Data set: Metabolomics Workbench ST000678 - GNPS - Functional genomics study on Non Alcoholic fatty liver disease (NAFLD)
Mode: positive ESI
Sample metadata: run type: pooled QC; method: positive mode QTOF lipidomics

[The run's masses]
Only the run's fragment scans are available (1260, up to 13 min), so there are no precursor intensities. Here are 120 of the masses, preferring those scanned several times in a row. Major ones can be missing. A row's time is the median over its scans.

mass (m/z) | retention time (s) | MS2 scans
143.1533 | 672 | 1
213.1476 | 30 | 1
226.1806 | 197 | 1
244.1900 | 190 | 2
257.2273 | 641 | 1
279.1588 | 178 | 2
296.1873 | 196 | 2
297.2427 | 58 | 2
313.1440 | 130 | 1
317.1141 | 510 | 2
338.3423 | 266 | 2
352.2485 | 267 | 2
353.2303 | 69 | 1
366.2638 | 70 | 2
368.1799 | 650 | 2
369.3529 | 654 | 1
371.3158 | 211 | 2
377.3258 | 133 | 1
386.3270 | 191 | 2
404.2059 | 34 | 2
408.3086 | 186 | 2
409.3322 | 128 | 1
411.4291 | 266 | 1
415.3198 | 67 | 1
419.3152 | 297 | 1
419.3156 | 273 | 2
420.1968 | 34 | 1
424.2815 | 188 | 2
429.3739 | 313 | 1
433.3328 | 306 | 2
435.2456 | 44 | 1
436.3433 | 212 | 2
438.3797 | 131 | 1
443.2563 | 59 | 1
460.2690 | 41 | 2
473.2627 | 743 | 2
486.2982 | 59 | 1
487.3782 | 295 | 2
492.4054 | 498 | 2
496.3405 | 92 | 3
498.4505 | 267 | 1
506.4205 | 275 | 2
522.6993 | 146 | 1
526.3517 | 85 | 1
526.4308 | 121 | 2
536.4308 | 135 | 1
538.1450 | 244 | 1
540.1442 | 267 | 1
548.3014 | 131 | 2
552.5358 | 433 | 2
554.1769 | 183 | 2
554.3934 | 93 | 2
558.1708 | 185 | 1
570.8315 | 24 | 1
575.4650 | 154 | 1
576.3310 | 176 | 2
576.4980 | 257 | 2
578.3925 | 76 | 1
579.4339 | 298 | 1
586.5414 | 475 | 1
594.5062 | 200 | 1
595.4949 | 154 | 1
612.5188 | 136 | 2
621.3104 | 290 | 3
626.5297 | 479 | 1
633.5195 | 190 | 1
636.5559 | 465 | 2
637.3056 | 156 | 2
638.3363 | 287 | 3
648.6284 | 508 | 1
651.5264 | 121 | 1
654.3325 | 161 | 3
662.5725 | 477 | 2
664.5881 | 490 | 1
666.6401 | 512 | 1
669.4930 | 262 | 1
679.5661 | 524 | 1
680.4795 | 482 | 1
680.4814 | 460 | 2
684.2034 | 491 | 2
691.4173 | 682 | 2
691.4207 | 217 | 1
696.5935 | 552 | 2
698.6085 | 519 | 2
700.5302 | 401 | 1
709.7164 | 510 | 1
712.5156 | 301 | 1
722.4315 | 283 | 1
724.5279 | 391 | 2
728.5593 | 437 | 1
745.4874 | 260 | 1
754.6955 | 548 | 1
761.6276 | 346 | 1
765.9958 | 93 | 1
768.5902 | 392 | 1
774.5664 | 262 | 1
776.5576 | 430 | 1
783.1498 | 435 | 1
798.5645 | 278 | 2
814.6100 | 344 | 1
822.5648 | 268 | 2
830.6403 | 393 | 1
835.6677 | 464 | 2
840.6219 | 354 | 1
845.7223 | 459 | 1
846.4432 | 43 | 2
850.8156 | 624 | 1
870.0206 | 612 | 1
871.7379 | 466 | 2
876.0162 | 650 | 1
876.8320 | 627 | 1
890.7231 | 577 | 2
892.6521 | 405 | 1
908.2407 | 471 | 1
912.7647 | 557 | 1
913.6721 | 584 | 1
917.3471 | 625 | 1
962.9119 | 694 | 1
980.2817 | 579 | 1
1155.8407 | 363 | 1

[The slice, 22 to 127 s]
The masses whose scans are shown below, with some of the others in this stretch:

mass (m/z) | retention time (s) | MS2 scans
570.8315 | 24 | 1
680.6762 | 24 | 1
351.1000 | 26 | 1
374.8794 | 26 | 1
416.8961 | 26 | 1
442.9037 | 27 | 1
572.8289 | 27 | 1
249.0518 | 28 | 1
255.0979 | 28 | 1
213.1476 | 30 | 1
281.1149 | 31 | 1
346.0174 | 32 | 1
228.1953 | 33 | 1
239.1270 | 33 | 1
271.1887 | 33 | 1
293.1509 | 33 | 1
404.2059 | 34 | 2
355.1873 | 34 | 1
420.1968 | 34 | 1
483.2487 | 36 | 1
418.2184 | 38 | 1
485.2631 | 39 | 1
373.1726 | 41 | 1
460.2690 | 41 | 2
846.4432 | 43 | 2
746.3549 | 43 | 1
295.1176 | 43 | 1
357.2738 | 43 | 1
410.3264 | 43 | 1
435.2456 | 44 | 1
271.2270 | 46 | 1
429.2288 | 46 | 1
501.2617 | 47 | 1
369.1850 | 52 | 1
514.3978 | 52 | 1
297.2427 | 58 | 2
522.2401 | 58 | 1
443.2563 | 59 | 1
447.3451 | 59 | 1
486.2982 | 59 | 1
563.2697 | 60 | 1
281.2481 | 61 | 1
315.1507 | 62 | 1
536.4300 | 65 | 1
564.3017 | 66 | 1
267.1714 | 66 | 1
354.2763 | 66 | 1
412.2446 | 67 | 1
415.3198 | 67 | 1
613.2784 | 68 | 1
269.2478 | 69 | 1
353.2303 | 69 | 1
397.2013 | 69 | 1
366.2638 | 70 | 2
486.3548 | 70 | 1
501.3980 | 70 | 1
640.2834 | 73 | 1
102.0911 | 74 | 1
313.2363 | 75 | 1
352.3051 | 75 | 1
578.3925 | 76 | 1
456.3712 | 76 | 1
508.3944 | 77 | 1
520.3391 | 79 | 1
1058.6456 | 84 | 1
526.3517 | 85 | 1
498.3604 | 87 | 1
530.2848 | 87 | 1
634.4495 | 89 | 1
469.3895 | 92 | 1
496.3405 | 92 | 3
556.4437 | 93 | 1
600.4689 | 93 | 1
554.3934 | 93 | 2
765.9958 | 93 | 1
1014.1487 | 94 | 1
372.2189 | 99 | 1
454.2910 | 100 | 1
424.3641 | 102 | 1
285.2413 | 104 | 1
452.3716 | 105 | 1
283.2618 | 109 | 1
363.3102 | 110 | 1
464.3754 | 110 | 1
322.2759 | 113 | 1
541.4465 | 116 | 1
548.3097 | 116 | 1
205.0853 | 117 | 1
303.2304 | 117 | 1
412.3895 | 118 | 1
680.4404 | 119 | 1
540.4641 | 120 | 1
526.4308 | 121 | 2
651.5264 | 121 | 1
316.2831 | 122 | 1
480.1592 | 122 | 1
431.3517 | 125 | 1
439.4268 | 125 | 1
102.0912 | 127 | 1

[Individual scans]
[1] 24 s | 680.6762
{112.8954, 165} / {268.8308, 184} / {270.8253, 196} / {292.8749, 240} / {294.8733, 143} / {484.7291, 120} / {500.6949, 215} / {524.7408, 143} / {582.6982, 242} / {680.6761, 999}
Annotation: Likely inorganic or metal-containing ion. Confidence 0.65.

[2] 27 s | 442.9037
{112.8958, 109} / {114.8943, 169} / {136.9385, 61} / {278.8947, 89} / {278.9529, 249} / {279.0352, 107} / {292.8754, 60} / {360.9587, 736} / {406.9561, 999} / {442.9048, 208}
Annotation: Likely inorganic or metal-containing ion. Confidence 0.65.

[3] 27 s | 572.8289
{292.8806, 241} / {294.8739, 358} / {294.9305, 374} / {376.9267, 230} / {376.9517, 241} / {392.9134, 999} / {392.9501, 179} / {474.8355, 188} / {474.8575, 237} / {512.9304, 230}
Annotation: Likely inorganic or metal-containing ion. Confidence 0.65.

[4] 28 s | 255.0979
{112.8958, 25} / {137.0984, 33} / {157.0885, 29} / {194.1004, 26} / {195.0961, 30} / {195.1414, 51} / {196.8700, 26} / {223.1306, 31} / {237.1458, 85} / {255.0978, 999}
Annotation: Unknown.

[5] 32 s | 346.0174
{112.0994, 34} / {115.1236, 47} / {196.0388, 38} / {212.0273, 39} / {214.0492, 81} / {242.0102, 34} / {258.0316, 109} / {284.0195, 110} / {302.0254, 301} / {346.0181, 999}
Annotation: Likely metal adduct ion. Confidence 0.65.

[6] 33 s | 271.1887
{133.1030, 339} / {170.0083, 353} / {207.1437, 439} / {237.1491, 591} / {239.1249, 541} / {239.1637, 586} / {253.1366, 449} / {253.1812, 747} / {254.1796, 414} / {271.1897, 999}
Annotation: Unknown.

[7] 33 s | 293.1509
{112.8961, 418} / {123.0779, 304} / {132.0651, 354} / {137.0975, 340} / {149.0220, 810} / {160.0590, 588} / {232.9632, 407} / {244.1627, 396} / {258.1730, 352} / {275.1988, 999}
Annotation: Fragments with one fitting formula: 132.0651 C5H10NO3+.

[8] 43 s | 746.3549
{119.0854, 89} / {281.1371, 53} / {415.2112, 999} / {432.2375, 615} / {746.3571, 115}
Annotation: Formula candidates: C42H52NO11+, score 0.44. Fragments with one fitting formula: 119.0854 C9H11+.

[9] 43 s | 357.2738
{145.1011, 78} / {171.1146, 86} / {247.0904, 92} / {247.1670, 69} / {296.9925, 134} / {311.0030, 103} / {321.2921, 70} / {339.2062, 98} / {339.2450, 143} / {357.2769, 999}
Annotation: Fragments with one fitting formula: 145.1011 C11H13+.

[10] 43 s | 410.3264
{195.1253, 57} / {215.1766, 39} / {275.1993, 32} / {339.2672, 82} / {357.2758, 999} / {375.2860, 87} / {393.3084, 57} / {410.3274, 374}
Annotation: Tentative composition C24H44NO4+. The call may need more than this one scan.

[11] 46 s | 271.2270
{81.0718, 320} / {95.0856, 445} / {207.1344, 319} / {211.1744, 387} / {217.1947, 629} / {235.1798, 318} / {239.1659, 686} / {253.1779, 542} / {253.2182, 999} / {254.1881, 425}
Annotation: Losses from the precursor: 3 H2O to 217.1947. Fragments with one fitting formula: 95.0856 C7H11+.

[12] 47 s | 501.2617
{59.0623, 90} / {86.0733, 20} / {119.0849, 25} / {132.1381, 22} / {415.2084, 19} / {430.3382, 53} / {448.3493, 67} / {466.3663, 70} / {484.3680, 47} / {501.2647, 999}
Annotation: Fragments with one fitting formula: 132.1381 C7H18NO+, 119.0849 C9H11+.

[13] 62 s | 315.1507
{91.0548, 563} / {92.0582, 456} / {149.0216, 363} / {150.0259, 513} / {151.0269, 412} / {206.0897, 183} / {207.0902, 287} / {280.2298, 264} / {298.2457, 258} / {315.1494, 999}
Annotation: Fragments with one fitting formula: 91.0548 C7H7+. Possible markers: 91.0548 (benzyl or tropylium).

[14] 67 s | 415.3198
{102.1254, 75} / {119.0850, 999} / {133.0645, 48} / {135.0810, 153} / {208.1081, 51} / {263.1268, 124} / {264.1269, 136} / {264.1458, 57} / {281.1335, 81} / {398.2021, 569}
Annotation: Fragments with one fitting formula: 135.0810 C9H11O+, 119.0850 C9H11+.

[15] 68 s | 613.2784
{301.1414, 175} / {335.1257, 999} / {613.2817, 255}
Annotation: Formula candidates: C29H45N2O10S+, score 0.08.

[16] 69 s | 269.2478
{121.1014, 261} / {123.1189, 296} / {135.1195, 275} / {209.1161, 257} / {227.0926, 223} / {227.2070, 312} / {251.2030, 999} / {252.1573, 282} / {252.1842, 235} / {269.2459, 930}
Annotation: Tentative composition C17H33O2+. Much of the strong signal is not assigned to this ion.

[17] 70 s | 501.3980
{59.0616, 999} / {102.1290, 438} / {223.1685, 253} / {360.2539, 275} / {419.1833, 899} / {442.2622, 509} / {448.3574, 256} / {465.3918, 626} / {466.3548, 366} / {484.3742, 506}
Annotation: Not annotated.

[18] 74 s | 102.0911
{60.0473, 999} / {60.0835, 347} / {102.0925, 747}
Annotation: Tentative composition C5H12NO+.

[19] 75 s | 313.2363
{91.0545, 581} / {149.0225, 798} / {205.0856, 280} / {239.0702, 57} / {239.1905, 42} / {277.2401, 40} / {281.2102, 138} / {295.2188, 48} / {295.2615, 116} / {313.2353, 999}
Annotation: Losses from the precursor: CH4O to 281.2102. Fragments with one fitting formula: 91.0545 C7H7+. Possible markers: 91.0545 (benzyl or tropylium).

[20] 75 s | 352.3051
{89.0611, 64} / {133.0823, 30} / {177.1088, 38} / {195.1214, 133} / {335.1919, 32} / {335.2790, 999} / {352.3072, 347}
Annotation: Tentative composition C18H42NO5+. The call may need more than this one scan. Confidence 0.50.
Annotated peaks: 335.2790 C18H39O5+ (NH3 lost); 352.3072 C18H42NO5+ (precursor)
Chance of each structure for C18H38O5 [M+NH4]+: 2-[2-[2-(2-decoxyethoxy)ethoxy]ethoxy]ethanol, CCCCCCCCCCOCCOCCOCCOCCO 14%; 2-[2-[2-(2-decan-2-yloxyethoxy)ethoxy]ethoxy]ethanol, CCCCCCCCC(C)OCCOCCOCCOCCO 8%; none of these 78%

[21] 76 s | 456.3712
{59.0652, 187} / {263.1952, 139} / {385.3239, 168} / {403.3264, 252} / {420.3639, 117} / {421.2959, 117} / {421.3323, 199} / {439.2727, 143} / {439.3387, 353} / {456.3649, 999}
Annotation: Losses from the precursor: H2O + NH3 to 421.3323.

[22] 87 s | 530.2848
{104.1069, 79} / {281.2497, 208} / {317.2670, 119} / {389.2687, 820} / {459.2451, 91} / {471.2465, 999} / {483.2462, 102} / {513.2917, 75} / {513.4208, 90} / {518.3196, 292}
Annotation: Tentative composition C26H45NO8P+.

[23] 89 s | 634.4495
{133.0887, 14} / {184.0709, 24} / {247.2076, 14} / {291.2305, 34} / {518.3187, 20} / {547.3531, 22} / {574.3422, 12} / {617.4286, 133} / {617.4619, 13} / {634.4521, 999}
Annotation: [M+NH4]+ of C33H60O10; probably Nonoxynol-9, CCCCCCCCCc1ccc(OCCOCCOCCOCCOCCOCCOCCOCCOCCO)cc1 or a near isomer. This scan alone may not settle the call. Confidence 0.75.
Annotated peaks: 291.2305 C19H31O2+; 617.4286 C33H61O10+ (NH3 lost); 634.4521 C33H64NO10+ (precursor)
Chance of each structure for C33H60O10 [M+NH4]+: Nonoxynol-9, CCCCCCCCCc1ccc(OCCOCCOCCOCCOCCOCCOCCOCCOCCO)cc1 47%; CCC(C)CCC(CC)c1ccc(OCCOCCOCCOCCOCCOCCOCCOCCOCCO)cc1 5%; CCC(C)CC(C)(CC)c1ccc(OCCOCCOCCOCCOCCOCCOCCOCCOCCO)cc1 5%; CCCCCCC(C)(C)c1ccc(OCCOCCOCCOCCOCCOCCOCCOCCOCCO)cc1 3%; none of these 40%

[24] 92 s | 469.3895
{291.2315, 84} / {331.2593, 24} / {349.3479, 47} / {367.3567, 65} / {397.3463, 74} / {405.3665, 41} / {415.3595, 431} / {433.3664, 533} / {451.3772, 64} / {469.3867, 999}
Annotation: Losses from the precursor: H2O to 451.3772, 2 H2O to 433.3664.

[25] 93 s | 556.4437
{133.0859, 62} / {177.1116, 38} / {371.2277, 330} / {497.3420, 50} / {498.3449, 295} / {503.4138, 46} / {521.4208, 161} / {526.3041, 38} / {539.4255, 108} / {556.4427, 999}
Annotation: Tentatively Octaethylene glycol monododecyl ether, CCCCCCCCCCCCOCCOCCOCCOCCOCCOCCOCCOCCO or a related isomer (C28H58O9, [M+NH4]+).

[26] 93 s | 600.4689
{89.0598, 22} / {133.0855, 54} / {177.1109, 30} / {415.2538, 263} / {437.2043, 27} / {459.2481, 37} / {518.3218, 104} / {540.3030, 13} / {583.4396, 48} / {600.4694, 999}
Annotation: Tentatively Polidocanol, CCCCCCCCCCCCOCCOCCOCCOCCOCCOCCOCCOCCOCCO or a related isomer (C30H62O10, [M+NH4]+). Confidence 0.66. Class: Organooxygen compounds.
Annotated peaks: 89.0598 C4H9O2+; 133.0855 C6H13O3+; 415.2538 C18H39O10+; 583.4396 C30H63O10+ (NH3 lost); 600.4694 C30H66NO10+ (precursor)

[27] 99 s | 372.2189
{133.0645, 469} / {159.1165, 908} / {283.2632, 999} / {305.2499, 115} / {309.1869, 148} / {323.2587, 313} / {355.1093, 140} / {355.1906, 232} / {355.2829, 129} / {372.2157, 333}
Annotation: Ion formula C22H30NO4+; adduct and structure open.

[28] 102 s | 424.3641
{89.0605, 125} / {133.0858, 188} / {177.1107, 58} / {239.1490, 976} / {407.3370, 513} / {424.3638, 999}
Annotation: [M+NH4]+ of C22H46O6; probably Laureth-5, CCCCCCCCCCCCOCCOCCOCCOCCOCCO or a near isomer. Confidence 0.78. Class: Organooxygen compounds.
Annotated peaks: 239.1490 C10H23O6+; 407.3370 C22H47O6+ (NH3 lost); 424.3638 C22H50NO6+ (precursor)

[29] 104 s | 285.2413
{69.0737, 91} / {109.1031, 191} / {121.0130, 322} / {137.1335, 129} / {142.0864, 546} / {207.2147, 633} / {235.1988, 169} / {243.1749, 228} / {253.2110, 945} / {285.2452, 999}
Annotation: Tentative composition C17H33O3+. This scan alone may not settle the call.

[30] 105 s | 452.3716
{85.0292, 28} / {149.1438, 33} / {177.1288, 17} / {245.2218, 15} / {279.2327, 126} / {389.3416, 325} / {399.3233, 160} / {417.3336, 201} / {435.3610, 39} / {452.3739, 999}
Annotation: Losses from the precursor: H2O + NH3 to 417.3336. Fragments with one fitting formula: 85.0292 C4H5O2+.

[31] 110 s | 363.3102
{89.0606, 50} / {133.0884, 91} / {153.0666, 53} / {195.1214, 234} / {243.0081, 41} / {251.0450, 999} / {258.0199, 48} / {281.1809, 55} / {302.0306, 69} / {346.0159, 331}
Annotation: Tentative composition C20H43O5+.

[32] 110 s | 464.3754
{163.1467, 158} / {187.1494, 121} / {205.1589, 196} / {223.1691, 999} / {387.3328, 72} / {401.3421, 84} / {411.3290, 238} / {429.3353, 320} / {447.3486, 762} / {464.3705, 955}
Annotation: Likely formula C28H46O4 ([M+NH4]+, ion C28H50NO4+). Confidence 0.77.
Annotated peaks: 205.1589 C14H21O+; 223.1691 C14H23O2+; 401.3421 C27H45O2+ (CH5NO2 lost); 429.3353 C28H45O3+ (H2O + NH3 lost); 447.3486 C28H47O4+ (NH3 lost); 464.3705 C28H50NO4+ (precursor)

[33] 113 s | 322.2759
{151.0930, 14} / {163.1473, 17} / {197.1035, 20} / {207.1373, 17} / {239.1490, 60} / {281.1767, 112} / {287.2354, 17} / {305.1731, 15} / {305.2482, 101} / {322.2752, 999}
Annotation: Tentative composition C20H36NO2+. This scan alone may not settle the call.

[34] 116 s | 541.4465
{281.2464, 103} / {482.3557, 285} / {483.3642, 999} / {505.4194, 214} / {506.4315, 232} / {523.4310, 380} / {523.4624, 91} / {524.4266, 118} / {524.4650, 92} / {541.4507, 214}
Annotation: Ion formula C32H61O6+; adduct and structure open. This scan alone may not settle the call.

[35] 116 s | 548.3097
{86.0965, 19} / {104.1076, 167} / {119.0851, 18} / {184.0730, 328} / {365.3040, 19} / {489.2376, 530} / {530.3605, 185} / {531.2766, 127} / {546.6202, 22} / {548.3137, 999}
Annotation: Losses from the precursor: C3H9N to 489.2376. Fragments with one fitting formula: 104.1076 C5H14NO+. Possible markers: 104.1076 (choline).

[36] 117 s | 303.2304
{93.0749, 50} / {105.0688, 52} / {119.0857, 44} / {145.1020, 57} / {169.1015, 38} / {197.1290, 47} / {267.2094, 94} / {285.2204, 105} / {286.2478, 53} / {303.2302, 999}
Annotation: Tentative composition C20H31O2+.

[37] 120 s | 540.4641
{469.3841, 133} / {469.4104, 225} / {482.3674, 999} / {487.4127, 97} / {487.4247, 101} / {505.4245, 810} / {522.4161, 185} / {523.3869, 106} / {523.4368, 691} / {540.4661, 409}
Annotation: Tentative composition C32H62NO5+. Confidence 0.52.
Annotated peaks: 487.4127 C32H55O3+ (2 H2O + NH3 lost); 505.4245 C32H57O4+ (H2O + NH3 lost); 523.4368 C32H59O5+ (NH3 lost); 540.4661 C32H62NO5+ (precursor)

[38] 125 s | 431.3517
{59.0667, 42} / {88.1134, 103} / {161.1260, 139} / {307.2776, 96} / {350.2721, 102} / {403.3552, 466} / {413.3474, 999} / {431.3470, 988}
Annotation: Tentative composition C28H47O3+. Possibly formed in the source.

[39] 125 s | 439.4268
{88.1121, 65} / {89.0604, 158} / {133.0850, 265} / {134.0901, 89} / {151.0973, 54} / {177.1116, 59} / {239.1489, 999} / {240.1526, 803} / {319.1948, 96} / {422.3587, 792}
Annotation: Fragments with one fitting formula: 89.0604 C4H9O2+, 88.1121 C5H14N+. Possible markers: 89.0604 (polyethylene glycol unit).

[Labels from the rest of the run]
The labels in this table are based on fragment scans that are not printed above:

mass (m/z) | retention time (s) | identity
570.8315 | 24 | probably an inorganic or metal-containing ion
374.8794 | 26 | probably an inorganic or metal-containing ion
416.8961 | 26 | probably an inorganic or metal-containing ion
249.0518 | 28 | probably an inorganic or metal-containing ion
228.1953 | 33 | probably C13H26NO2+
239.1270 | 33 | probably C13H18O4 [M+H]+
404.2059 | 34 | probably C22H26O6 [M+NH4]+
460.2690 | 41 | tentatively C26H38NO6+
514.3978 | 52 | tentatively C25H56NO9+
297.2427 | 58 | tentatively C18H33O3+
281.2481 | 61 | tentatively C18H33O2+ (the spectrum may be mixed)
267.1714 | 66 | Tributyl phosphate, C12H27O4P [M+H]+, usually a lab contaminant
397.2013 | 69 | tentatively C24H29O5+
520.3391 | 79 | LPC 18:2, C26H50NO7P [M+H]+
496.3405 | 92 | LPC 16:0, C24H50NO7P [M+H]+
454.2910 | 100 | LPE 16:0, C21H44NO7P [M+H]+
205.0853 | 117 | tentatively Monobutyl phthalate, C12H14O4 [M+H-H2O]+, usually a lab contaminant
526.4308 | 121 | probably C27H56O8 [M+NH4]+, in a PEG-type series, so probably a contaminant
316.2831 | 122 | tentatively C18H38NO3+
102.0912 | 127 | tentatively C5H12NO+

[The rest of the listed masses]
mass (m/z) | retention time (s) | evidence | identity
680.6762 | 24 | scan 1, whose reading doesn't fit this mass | unknown
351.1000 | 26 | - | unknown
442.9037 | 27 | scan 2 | probably an inorganic or metal-containing ion
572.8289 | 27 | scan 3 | probably an inorganic or metal-containing ion
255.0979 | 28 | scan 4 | unknown
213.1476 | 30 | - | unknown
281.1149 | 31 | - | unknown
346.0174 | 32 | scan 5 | probably a metal adduct ion
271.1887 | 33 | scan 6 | unknown
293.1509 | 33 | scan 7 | unknown
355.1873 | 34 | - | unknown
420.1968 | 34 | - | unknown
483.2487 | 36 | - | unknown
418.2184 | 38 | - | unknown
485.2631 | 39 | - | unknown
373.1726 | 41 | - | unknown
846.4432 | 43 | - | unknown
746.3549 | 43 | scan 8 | unknown
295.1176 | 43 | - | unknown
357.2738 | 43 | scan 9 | unknown
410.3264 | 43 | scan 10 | tentatively C24H44NO4+
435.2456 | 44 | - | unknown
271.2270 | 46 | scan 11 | unknown
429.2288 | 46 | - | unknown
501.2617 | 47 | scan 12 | unknown
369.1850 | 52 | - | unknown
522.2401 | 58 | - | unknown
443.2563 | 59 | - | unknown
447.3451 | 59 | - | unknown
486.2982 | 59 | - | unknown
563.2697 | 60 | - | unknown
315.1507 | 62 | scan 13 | unknown
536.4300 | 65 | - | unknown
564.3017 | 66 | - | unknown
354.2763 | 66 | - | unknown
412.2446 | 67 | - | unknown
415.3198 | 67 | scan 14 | unknown
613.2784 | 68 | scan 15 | unknown
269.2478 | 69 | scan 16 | tentatively C17H33O2+ (the spectrum may be mixed)
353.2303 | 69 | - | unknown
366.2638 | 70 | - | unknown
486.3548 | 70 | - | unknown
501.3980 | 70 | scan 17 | unknown
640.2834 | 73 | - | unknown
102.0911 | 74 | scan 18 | tentatively C5H12NO+
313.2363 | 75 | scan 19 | unknown
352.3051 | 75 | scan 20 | tentatively C18H42NO5+
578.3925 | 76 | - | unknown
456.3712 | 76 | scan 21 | unknown
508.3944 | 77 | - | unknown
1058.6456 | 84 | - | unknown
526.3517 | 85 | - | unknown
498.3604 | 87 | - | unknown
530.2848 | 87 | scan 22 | tentatively C26H45NO8P+
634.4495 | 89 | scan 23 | likely Nonoxynol-9 or an isomer, C33H60O10 [M+NH4]+, usually a lab contaminant
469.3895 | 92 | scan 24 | unknown
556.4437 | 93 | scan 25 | tentatively Octaethylene glycol monododecyl ether or an isomer, C28H58O9 [M+NH4]+, usually a lab contaminant
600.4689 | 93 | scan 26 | tentatively Polidocanol or an isomer, C30H62O10 [M+NH4]+, usually a lab contaminant
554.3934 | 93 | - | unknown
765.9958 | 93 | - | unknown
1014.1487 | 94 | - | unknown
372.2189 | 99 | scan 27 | probably C22H30NO4+
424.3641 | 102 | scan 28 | likely Laureth-5 or an isomer, C22H46O6 [M+NH4]+, usually a lab contaminant
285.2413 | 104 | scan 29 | tentatively C17H33O3+
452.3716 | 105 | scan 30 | unknown
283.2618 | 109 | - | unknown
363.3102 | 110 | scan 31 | tentatively C20H43O5+
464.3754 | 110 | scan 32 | probably C28H46O4 [M+NH4]+
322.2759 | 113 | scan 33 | tentatively C20H36NO2+
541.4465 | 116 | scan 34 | probably C32H61O6+
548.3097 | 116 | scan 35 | unknown
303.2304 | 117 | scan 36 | tentatively C20H31O2+
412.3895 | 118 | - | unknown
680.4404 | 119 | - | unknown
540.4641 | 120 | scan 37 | tentatively C32H62NO5+
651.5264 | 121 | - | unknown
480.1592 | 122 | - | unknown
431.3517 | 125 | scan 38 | tentatively C28H47O3+
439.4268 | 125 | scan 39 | unknown